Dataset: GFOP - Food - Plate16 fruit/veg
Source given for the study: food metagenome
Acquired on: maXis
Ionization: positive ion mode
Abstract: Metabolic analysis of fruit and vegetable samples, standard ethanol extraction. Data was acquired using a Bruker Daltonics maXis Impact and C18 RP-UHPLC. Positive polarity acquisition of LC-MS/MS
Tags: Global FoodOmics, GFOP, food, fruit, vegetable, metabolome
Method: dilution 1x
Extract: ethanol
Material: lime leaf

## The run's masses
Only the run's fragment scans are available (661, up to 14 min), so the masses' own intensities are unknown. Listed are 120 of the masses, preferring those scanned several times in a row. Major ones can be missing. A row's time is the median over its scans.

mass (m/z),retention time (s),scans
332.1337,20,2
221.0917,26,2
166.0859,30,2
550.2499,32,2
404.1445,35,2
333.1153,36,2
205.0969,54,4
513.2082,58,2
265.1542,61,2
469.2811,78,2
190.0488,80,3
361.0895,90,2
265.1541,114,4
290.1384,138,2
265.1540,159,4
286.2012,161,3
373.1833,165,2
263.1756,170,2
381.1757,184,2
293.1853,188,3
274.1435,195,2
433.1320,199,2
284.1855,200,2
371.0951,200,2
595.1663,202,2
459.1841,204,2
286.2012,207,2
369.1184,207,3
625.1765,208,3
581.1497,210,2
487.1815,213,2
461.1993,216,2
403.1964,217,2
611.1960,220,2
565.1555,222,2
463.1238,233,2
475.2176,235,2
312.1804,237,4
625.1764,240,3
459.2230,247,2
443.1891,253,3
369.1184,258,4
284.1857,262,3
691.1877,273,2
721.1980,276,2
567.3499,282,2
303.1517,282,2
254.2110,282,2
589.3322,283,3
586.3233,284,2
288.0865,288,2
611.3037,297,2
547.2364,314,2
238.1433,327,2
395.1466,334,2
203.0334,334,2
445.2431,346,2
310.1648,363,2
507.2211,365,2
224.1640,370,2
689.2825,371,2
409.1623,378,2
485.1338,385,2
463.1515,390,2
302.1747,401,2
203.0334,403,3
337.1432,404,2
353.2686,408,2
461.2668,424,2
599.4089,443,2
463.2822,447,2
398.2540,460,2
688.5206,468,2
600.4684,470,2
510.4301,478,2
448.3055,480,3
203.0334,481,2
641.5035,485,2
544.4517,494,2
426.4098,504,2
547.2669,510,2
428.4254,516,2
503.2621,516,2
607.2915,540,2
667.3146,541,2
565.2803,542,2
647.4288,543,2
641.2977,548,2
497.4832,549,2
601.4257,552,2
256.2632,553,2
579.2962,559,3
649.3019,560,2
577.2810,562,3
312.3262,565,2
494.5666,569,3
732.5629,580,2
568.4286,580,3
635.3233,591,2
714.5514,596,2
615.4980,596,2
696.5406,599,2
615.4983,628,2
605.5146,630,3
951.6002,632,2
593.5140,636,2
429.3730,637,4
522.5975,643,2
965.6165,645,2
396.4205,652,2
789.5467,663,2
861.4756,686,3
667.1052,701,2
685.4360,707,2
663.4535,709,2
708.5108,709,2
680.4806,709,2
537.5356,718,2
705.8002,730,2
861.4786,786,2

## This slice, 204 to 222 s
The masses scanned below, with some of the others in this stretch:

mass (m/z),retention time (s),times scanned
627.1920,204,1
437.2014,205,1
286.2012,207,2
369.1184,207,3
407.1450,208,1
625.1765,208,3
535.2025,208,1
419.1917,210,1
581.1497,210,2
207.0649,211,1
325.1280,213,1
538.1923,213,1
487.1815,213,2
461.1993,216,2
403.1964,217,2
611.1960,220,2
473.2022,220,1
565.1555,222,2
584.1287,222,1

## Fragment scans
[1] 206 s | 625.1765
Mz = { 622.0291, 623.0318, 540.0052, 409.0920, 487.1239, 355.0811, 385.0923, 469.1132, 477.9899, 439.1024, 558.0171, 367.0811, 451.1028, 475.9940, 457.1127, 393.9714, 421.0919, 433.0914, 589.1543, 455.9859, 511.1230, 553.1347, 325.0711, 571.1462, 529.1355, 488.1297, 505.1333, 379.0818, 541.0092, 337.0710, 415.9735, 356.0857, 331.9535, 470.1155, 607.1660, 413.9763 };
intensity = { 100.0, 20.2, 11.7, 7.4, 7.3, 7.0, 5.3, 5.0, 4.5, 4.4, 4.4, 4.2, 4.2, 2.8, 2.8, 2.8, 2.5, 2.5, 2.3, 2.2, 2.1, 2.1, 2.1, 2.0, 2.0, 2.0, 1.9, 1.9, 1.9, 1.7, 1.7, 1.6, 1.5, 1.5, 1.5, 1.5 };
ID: The ion is C28H33O16+. Much of the strong signal is not assigned to this ion.

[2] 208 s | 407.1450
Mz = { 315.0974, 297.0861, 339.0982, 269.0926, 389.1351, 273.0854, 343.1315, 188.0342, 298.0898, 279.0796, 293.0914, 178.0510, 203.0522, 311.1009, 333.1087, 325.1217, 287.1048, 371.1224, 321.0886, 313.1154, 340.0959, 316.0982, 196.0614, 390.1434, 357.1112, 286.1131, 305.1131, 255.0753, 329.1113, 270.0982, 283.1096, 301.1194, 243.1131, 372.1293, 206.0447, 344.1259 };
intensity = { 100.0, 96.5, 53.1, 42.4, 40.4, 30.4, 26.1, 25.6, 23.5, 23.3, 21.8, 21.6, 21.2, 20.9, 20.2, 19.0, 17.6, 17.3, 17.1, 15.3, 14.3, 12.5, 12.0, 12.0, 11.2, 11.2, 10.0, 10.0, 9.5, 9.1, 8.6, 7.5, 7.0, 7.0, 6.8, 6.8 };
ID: Likely formula C19H22N2O8 ([M+H]+, ion C19H23N2O8+). Estimated probability 0.88.
Peak formulas, by exact mass:
- 188.0342 = C10H6NO3+
- 206.0447 = C10H8NO4+
- 243.1131 = C14H15N2O2+
- 255.0753 = C14H11N2O3+
- 269.0926 = C15H13N2O3+
- 273.0854 = C14H13N2O4+
- 293.0914 = C17H13N2O3+
- 297.0861 = C16H13N2O4+
- 301.1194 = C16H17N2O4+
- 305.1131 = C15H17N2O5+
- 311.1009 = C17H15N2O4+
- 313.1154 = C14H19NO7+•
- 315.0974 = C16H15N2O5+ (C3H8O3 lost)
- 329.1113 = C17H17N2O5+ (C2H6O3 lost)
- 333.1087 = C16H17N2O6+ (C3H6O2 lost)
- 339.0982 = C18H15N2O5+
- 371.1224 = C19H19N2O6+ (2 H2O lost)
- 389.1351 = C19H21N2O7+ (H2O lost)
- 390.1434 = C19H22N2O7+•

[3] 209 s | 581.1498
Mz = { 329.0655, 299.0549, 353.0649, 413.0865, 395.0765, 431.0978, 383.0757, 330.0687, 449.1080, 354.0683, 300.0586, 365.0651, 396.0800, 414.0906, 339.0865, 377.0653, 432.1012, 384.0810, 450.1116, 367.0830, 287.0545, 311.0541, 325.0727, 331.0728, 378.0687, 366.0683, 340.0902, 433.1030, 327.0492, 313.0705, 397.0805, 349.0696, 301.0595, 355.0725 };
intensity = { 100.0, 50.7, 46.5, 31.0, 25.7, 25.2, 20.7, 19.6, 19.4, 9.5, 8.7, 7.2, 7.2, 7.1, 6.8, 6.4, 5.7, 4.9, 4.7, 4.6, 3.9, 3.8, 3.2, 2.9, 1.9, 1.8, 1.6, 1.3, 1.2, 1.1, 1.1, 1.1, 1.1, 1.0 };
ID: The ion is C26H29O15+. Estimated probability 1.00. Class: Flavonoids.
Peak formulas, by exact mass:
- 299.0549 = C16H11O6+
- 329.0655 = C17H13O7+
- 339.0865 = C19H15O6+
- 353.0649 = C19H13O7+
- 383.0757 = C20H15O8+
- 413.0865 = C21H17O9+
- 431.0978 = C21H19O10+
- 449.1080 = C21H21O11+

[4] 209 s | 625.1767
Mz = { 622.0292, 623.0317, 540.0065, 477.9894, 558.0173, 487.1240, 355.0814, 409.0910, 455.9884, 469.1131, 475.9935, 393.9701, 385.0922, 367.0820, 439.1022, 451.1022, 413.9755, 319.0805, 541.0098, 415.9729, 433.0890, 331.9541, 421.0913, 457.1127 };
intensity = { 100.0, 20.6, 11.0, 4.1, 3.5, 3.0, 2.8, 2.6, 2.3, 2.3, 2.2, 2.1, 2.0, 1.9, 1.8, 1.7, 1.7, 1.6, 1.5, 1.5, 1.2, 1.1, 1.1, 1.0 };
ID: The ion is C28H33O16+. Much of the strong signal is not assigned to this ion.

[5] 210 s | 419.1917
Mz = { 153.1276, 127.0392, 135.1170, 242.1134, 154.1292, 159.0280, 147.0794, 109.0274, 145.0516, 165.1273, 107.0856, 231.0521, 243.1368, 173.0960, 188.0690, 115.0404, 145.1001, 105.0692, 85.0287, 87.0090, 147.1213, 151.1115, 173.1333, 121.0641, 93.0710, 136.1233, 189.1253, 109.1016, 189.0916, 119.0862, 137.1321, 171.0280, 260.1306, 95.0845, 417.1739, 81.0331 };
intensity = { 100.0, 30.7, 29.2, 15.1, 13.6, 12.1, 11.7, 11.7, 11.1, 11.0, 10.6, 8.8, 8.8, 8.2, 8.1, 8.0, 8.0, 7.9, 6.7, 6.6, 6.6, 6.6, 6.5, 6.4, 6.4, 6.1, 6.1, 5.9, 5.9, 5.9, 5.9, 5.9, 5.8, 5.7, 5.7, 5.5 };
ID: Likely formula C19H30O10 ([M+H]+, ion C19H31O10+). Estimated probability 0.71.
Ranked candidates for C19H30O10 [M+H]+:
- 0.06 CC(C)C1=CC(OC2OC(COC(=O)CC(=O)O)C(O)C(O)C2O)C(C)(O)CC1
- 0.05 CC(C)C1=C(OC2OC(COC(=O)CC(=O)O)C(O)C(O)C2O)CC(C)(O)CC1
- 0.89 other
Peak formulas, by exact mass:
- 81.0331 = C5H5O+
- 85.0287 = C4H5O2+
- 95.0845 = C7H11+
- 105.0692 = C8H9+
- 107.0856 = C8H11+
- 109.0274 = C6H5O2+
- 109.1016 = C8H13+
- 119.0862 = C9H11+
- 121.0641 = C8H9O+
- 127.0392 = C6H7O3+
- 135.1170 = C10H15+
- 137.1321 = C10H17+
- 145.1001 = C11H13+
- 147.0794 = C10H11O+
- 151.1115 = C10H15O+
- 153.1276 = C10H17O+
- 159.0280 = C6H7O5+
- 165.1273 = C11H17O+
- 171.0280 = C7H7O5+
- 173.0960 = C12H13O+
- 189.0916 = C12H13O2+
- 242.1134 = C12H18O5+•
- 243.1368 = C16H19O2+

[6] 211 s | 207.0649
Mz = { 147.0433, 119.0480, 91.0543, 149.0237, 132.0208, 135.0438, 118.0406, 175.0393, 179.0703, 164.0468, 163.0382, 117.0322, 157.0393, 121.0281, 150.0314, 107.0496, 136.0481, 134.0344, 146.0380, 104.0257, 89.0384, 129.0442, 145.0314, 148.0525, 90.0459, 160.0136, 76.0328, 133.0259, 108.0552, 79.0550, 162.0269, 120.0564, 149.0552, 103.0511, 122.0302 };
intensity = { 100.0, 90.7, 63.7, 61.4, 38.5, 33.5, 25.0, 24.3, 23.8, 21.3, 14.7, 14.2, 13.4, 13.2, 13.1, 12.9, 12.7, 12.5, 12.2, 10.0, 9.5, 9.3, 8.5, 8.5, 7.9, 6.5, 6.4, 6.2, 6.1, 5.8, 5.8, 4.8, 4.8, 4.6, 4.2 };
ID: The ion is C11H11O4+. Estimated probability 1.00. Class: Cinnamic acids and derivatives.
Peak formulas, by exact mass:
- 79.0550 = C6H7+
- 89.0384 = C7H5+
- 91.0543 = C7H7+
- 107.0496 = C7H7O+
- 118.0406 = C8H6O+•
- 119.0480 = C8H7O+ (C3H4O3 lost)
- 121.0281 = C7H5O2+ (C4H6O2 lost)
- 135.0438 = C8H7O2+ (C3H4O2 lost)
- 147.0433 = C9H7O2+ (C2H4O2 lost)
- 149.0237 = C8H5O3+ (C3H6O lost)
- 150.0314 = C8H6O3+•
- 163.0382 = C9H7O3+ (C2H4O lost)
- 164.0468 = C9H8O3+•
- 175.0393 = C10H7O3+ (CH4O lost)
- 179.0703 = C10H11O3+ (CO lost)

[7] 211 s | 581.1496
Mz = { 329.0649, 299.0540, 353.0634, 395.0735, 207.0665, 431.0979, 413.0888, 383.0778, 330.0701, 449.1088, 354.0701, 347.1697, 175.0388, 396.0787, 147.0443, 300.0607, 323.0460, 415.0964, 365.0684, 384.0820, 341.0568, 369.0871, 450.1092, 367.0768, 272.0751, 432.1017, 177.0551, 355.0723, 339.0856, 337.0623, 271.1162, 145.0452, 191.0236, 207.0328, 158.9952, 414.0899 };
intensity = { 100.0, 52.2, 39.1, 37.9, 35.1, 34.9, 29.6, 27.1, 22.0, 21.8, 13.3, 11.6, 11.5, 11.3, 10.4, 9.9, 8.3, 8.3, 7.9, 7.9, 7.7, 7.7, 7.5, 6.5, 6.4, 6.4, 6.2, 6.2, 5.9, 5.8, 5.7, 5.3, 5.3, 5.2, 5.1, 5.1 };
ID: The ion is C26H29O15+. Estimated probability 1.00. Class: Flavonoids.
Peak formulas, by exact mass:
- 147.0443 = C9H7O2+
- 175.0388 = C10H7O3+
- 177.0551 = C10H9O3+
- 271.1162 = C13H19O6+
- 299.0540 = C16H11O6+
- 329.0649 = C17H13O7+
- 337.0623 = C8H17O14+
- 339.0856 = C19H15O6+
- 353.0634 = C19H13O7+
- 383.0778 = C20H15O8+
- 431.0979 = C21H19O10+
- 449.1088 = C21H21O11+

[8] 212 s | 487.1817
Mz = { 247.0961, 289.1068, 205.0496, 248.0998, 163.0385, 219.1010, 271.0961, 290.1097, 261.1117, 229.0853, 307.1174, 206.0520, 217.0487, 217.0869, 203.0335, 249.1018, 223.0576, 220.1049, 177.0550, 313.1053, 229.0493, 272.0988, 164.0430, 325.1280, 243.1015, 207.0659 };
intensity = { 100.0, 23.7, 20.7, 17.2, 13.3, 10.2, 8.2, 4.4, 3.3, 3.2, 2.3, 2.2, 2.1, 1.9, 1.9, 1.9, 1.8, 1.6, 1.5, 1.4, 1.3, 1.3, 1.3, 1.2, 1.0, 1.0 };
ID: Likely formula C22H30O12 ([M+H]+, ion C22H31O12+). Estimated probability 0.82.
Ranked candidates for C22H30O12 [M+H]+:
- 0.12 CC(C)(O)CC(O)Oc1c(CCC(=O)O)c(OC2OC(CO)C(O)C(O)C2O)cc2occc12
- 0.06 CC(C)(O)C(O)COc1c(OC2OC(CO)C(O)C(O)C2O)c(CCC(=O)O)cc2ccoc12 (in silico)
- 0.82 other
Peak formulas, by exact mass:
- 163.0385 = C9H7O3+
- 205.0496 = C11H9O4+
- 219.1010 = C13H15O3+
- 247.0961 = C14H15O4+
- 289.1068 = C16H17O5+

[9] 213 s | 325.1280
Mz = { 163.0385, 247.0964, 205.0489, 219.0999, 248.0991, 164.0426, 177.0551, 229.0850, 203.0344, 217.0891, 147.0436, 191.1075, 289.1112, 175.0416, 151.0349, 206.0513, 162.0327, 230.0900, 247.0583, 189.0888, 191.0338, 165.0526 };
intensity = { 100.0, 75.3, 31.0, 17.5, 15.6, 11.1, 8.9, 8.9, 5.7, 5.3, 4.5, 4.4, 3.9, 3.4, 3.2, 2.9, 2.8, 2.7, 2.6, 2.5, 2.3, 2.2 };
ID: Likely formula C16H20O7 ([M+H]+, ion C16H21O7+). Estimated probability 0.90.
Peak formulas, by exact mass:
- 147.0436 = C9H7O2+
- 163.0385 = C9H7O3+
- 177.0551 = C10H9O3+
- 191.1075 = C12H15O2+
- 205.0489 = C11H9O4+
- 219.0999 = C13H15O3+
- 229.0850 = C14H13O3+
- 247.0964 = C14H15O4+ (C2H6O3 lost)

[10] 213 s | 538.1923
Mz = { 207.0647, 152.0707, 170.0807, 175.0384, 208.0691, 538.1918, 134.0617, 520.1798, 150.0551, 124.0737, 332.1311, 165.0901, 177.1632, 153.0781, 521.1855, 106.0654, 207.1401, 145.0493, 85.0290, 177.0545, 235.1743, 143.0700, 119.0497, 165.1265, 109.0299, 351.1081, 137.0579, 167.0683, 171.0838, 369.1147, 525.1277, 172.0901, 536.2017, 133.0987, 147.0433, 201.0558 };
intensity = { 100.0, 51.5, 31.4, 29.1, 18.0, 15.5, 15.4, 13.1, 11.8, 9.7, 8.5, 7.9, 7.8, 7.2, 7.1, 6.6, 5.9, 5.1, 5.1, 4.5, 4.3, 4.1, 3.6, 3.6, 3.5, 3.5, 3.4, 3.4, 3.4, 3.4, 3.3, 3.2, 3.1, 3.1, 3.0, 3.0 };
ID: Likely formula C25H31NO12 ([M+H]+, ion C25H32NO12+). Estimated probability 0.95.
Ranked candidates for C25H31NO12 [M+H]+:
- 0.19 COc1cc(C=CC(=O)OCC2OC(OCc3cnc(C)c(O)c3CO)C(O)C(O)C2O)cc(OC)c1O (in silico)
- 0.81 other
Peak formulas, by exact mass:
- 85.0290 = C4H5O2+
- 106.0654 = C7H8N+
- 143.0700 = C7H11O3+
- 145.0493 = C6H9O4+
- 150.0551 = C8H8NO2+
- 152.0707 = C8H10NO2+
- 165.0901 = C10H13O2+
- 170.0807 = C8H12NO3+
- 175.0384 = C10H7O3+
- 177.0545 = C10H9O3+
- 177.1632 = C13H21+
- 207.0647 = C11H11O4+
- 520.1798 = C25H30NO11+ (H2O lost)
- 538.1918 = C25H32NO12+ precursor

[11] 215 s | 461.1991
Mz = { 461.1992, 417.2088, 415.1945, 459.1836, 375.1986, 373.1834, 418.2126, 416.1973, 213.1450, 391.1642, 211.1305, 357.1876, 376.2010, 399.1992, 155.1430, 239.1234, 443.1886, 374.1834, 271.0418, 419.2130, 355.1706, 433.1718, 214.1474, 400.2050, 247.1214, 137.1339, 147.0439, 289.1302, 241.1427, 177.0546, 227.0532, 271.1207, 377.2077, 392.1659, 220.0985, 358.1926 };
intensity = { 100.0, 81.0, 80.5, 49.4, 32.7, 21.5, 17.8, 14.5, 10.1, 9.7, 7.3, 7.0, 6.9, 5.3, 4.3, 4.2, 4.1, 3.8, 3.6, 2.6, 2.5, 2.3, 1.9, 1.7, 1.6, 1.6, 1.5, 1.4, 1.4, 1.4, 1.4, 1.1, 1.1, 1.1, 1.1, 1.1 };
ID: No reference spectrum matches. Candidate ion formulas, none certain: C23H27F2N4O4+ 0.17. Precursor loses CO2 to 417.2088, CH2O2 to 415.1945, C3H2O3 to 375.1986. Small ions: 155.1430 C10H19O+.

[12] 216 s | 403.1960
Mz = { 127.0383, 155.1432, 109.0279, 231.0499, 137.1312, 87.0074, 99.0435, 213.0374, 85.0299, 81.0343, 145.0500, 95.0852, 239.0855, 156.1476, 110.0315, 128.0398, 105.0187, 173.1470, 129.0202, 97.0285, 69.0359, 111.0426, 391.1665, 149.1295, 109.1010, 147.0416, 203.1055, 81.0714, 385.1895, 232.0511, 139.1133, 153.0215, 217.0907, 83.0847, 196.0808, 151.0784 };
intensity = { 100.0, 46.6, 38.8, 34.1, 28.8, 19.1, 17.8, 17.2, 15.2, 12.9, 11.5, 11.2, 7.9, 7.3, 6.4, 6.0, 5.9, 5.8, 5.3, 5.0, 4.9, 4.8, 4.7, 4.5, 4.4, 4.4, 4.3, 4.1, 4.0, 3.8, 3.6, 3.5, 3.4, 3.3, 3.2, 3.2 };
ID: Likely formula C19H30O9 ([M+H]+, ion C19H31O9+). Estimated probability 0.88.
Ranked candidates for C19H30O9 [M+H]+:
- 0.32 C=CC(C)(CCC=C(C)C)OC1OC(COC(=O)CC(=O)O)C(O)C(O)C1O
- 0.09 CC(C)=CCCC(C)=CCOC1OC(COC(=O)CC(=O)O)C(O)C(O)C1O
- 0.59 other
Peak formulas, by exact mass:
- 81.0343 = C5H5O+
- 87.0074 = C3H3O3+
- 95.0852 = C7H11+
- 97.0285 = C5H5O2+
- 99.0435 = C5H7O2+
- 105.0187 = C3H5O4+
- 109.0279 = C6H5O2+
- 109.1010 = C8H13+
- 127.0383 = C6H7O3+
- 137.1312 = C10H17+
- 145.0500 = C6H9O4+
- 155.1432 = C10H19O+
- 203.1055 = C13H15O2+
- 231.0499 = C9H11O7+

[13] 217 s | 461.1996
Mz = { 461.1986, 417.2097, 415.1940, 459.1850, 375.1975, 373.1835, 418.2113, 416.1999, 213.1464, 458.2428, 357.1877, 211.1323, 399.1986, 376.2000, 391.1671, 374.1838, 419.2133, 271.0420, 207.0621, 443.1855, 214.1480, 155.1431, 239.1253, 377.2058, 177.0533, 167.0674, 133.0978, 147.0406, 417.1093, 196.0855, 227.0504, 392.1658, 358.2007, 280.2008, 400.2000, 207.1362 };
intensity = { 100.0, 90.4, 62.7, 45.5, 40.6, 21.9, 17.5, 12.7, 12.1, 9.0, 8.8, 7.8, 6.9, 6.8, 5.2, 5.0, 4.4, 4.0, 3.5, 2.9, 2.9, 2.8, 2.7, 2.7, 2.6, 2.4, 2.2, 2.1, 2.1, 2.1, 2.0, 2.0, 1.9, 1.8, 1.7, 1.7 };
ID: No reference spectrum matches. No confident formula. Precursor loses CO2 to 417.2097, CH2O2 to 415.1940, C3H2O3 to 375.1975.

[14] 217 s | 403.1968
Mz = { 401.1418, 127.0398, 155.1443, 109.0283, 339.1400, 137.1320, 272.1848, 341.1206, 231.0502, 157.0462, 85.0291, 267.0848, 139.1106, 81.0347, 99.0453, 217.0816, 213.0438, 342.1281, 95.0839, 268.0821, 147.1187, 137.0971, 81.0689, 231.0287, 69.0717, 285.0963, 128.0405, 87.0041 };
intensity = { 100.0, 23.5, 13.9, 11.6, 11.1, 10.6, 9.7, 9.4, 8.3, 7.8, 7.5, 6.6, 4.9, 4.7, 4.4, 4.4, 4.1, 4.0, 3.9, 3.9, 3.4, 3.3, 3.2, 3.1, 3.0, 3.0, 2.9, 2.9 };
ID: The ion is C19H31O9+. This scan alone may not settle the call. Much of the strong signal is not assigned to this ion.

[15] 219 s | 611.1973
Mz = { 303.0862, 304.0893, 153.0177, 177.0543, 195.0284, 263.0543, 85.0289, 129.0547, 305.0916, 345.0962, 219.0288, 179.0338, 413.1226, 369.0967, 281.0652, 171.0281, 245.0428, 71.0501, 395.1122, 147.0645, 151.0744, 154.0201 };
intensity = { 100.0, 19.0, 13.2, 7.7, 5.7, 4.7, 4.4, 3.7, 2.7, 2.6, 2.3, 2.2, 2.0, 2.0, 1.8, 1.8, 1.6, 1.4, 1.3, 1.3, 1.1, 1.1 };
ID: [M+H]+ of C28H34O15; a weak lead is Hesperidin, COc1ccc(C2CC(=O)c3c(O)cc(OC4OC(COC5OC(C)C(O)C(O)C5O)C(O)C(O)C4O)cc3O2)cc1O or something close to it. Estimated probability 0.52. Class: Flavonoids.
Peak formulas, by exact mass:
- 85.0289 = C4H5O2+
- 153.0177 = C7H5O4+
- 177.0543 = C10H9O3+
- 195.0284 = C9H7O5+
- 263.0543 = C13H11O6+
- 303.0862 = C16H15O6+

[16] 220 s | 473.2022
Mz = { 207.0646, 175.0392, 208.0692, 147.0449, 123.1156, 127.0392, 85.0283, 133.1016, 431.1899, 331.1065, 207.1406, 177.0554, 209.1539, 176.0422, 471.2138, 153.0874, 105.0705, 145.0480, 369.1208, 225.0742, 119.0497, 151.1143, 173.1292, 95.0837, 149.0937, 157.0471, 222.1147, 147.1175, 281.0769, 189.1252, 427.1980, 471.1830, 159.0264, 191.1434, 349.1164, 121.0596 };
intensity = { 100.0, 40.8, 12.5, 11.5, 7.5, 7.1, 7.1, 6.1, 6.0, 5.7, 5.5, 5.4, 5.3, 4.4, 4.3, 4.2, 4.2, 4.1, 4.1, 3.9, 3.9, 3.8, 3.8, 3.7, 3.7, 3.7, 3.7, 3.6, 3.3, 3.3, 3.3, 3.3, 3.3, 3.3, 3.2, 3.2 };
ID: Likely formula C22H32O11 ([M+H]+, ion C22H33O11+). This scan alone may not settle the call. Estimated probability 0.75.
Peak formulas, by exact mass:
- 85.0283 = C4H5O2+
- 105.0705 = C8H9+
- 123.1156 = C9H15+
- 127.0392 = C6H7O3+
- 133.1016 = C10H13+
- 175.0392 = C10H7O3+
- 177.0554 = C10H9O3+
- 207.0646 = C11H11O4+
- 209.1539 = C13H21O2+
- 431.1899 = C20H31O10+ (C2H2O lost)

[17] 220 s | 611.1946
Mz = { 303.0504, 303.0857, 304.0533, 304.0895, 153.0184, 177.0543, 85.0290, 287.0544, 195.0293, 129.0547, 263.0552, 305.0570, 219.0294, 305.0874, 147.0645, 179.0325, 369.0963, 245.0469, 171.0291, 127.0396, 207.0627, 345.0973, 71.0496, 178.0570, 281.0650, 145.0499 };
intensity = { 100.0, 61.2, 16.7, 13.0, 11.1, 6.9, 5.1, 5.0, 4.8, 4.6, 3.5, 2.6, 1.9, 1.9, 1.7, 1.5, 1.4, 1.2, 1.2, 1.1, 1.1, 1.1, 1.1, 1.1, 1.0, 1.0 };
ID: Hesperidin, COc1ccc(C2CC(=O)c3c(O)cc(OC4OC(COC5OC(C)C(O)C(O)C5O)C(O)C(O)C4O)cc3O2)cc1O or a close isomer (C28H34O15, [M+H]+). Estimated probability 0.91. Class: Flavonoids.
Ranked candidates for C28H34O15 [M+H]+:
- 0.28 Hesperidin, COc1ccc(C2CC(=O)c3c(O)cc(OC4OC(COC5OC(C)C(O)C(O)C5O)C(O)C(O)C4O)cc3O2)cc1O
- 0.05 Neohesperidin, COc1ccc(C2CC(=O)c3c(O)cc(OC4OC(CO)C(O)C(O)C4OC4OC(C)C(O)C(O)C4O)cc3O2)cc1O
- 0.05 Clematin, COc1cc(C2CC(=O)c3c(O)cc(OC4OC(COC5OC(C)C(O)C(O)C5O)C(O)C(O)C4O)cc3O2)ccc1O
- 0.62 other
Peak formulas, by exact mass:
- 85.0290 = C4H5O2+
- 129.0547 = C6H9O3+
- 153.0184 = C7H5O4+
- 177.0543 = C10H9O3+
- 195.0293 = C9H7O5+
- 287.0544 = C15H11O6+
- 303.0504 = C15H11O7+
- 303.0857 = C16H15O6+

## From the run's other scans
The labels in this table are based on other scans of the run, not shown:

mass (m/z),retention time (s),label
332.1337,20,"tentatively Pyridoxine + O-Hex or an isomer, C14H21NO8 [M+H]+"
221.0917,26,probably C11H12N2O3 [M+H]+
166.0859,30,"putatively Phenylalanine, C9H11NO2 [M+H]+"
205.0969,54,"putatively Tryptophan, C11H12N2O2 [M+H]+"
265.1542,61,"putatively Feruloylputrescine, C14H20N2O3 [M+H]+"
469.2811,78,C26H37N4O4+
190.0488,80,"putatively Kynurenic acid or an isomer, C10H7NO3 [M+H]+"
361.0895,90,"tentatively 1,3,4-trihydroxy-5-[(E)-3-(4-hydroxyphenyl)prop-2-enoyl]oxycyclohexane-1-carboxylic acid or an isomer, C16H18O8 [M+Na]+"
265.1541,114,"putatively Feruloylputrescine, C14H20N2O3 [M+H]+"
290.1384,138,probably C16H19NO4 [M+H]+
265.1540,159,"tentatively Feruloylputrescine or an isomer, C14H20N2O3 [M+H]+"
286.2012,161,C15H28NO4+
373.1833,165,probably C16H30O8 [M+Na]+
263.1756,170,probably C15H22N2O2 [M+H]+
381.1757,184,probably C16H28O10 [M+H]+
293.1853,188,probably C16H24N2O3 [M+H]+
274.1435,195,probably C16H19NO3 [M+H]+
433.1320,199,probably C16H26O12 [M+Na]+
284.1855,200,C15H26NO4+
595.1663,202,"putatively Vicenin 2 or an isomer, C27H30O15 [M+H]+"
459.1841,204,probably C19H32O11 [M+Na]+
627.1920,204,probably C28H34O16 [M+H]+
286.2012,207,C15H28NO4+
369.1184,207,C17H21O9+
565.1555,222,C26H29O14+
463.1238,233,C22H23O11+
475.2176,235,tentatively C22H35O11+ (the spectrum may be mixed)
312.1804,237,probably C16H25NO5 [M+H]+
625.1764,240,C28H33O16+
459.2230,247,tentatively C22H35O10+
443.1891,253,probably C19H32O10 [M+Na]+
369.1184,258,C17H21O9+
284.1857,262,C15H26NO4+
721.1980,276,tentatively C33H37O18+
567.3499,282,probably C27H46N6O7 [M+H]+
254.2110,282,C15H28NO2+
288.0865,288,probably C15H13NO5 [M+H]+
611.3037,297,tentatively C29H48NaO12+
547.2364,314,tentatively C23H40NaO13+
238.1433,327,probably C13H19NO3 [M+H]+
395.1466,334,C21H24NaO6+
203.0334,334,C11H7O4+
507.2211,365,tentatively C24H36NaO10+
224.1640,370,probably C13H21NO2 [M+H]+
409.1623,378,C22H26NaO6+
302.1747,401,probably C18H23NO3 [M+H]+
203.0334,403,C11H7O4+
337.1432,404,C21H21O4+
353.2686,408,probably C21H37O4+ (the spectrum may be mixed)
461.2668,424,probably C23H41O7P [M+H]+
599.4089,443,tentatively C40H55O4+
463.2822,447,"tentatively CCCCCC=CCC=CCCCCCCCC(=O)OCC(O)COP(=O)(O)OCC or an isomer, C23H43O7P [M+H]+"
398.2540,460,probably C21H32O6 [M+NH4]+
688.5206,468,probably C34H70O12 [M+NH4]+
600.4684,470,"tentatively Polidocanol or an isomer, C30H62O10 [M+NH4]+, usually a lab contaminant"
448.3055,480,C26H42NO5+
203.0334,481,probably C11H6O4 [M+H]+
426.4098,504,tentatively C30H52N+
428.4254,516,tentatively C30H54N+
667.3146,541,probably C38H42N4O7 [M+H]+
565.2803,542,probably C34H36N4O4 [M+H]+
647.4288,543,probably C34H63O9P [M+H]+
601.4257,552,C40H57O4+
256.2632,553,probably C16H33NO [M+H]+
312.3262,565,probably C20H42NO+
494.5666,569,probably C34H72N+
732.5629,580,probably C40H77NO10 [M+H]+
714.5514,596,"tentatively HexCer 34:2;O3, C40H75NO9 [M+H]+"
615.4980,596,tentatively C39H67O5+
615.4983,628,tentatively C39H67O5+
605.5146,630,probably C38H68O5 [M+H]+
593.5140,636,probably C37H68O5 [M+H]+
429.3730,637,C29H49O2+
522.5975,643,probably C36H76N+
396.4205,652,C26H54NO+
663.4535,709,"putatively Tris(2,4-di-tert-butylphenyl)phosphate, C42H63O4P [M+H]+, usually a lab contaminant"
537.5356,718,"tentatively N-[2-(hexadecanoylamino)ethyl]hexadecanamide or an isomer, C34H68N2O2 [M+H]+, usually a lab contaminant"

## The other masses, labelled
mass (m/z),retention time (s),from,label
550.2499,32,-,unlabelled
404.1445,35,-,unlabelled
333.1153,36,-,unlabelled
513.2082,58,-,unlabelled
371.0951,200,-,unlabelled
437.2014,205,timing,probably [M+H]+ of the molecule that gives 459.1841 (C19H32O11)
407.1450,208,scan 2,probably C19H22N2O8 [M+H]+
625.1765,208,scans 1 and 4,probably C28H33O16+ (the spectrum may be mixed)
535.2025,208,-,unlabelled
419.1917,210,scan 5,probably C19H30O10 [M+H]+
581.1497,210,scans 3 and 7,C26H29O15+
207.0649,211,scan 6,C11H11O4+
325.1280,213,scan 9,probably C16H20O7 [M+H]+
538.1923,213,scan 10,probably C25H31NO12 [M+H]+
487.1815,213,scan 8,probably C22H30O12 [M+H]+
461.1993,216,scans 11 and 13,unlabelled
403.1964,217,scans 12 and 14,probably C19H30O9 [M+H]+
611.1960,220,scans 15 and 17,"Hesperidin or an isomer, C28H34O15 [M+H]+"
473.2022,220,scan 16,probably C22H32O11 [M+H]+
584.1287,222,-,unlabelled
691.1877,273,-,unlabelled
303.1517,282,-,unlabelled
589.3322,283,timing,probably [M+Na]+ of the molecule that gives 567.3499 (C27H46N6O7)
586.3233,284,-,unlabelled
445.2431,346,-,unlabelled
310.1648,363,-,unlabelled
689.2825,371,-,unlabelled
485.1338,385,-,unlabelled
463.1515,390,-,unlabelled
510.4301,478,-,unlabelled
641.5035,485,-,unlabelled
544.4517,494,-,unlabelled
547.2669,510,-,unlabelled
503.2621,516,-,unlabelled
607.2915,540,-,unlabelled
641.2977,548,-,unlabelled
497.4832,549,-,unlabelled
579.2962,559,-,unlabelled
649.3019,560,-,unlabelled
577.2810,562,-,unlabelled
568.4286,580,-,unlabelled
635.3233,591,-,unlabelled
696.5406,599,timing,probably [M+H-H2O]+ of the molecule that gives 714.5514 (tentatively HexCer 34:2;O3)
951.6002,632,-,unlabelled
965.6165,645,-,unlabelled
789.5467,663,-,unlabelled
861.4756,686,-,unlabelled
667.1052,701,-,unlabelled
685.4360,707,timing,"probably [M+Na]+ of the molecule that gives 663.4535 (putatively Tris(2,4-di-tert-butylphenyl)phosphate), usually a lab contaminant"
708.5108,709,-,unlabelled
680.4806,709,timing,"probably [M+NH4]+ of the molecule that gives 663.4535 (putatively Tris(2,4-di-tert-butylphenyl)phosphate), usually a lab contaminant"
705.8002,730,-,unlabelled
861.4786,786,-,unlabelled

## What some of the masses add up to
- At 204 s, 2 masses probably come from one molecule, C19H32O11: 459.1841 [M+Na]+ and 437.2014 [M+H]+.
- At 282 s, 2 masses probably come from one molecule, C27H46N6O7: 567.3499 [M+H]+ and 589.3322 [M+Na]+.
- At 596 s, 2 masses probably come from one molecule, tentatively HexCer 34:2;O3 (C40H75NO9): 714.5514 [M+H]+ and 696.5406 [M+H-H2O]+.
- At 709 s, 3 masses probably come from one molecule, putatively Tris(2,4-di-tert-butylphenyl)phosphate (C42H63O4P), usually a lab contaminant: 663.4535 [M+H]+, 685.4360 [M+Na]+ and 680.4806 [M+NH4]+.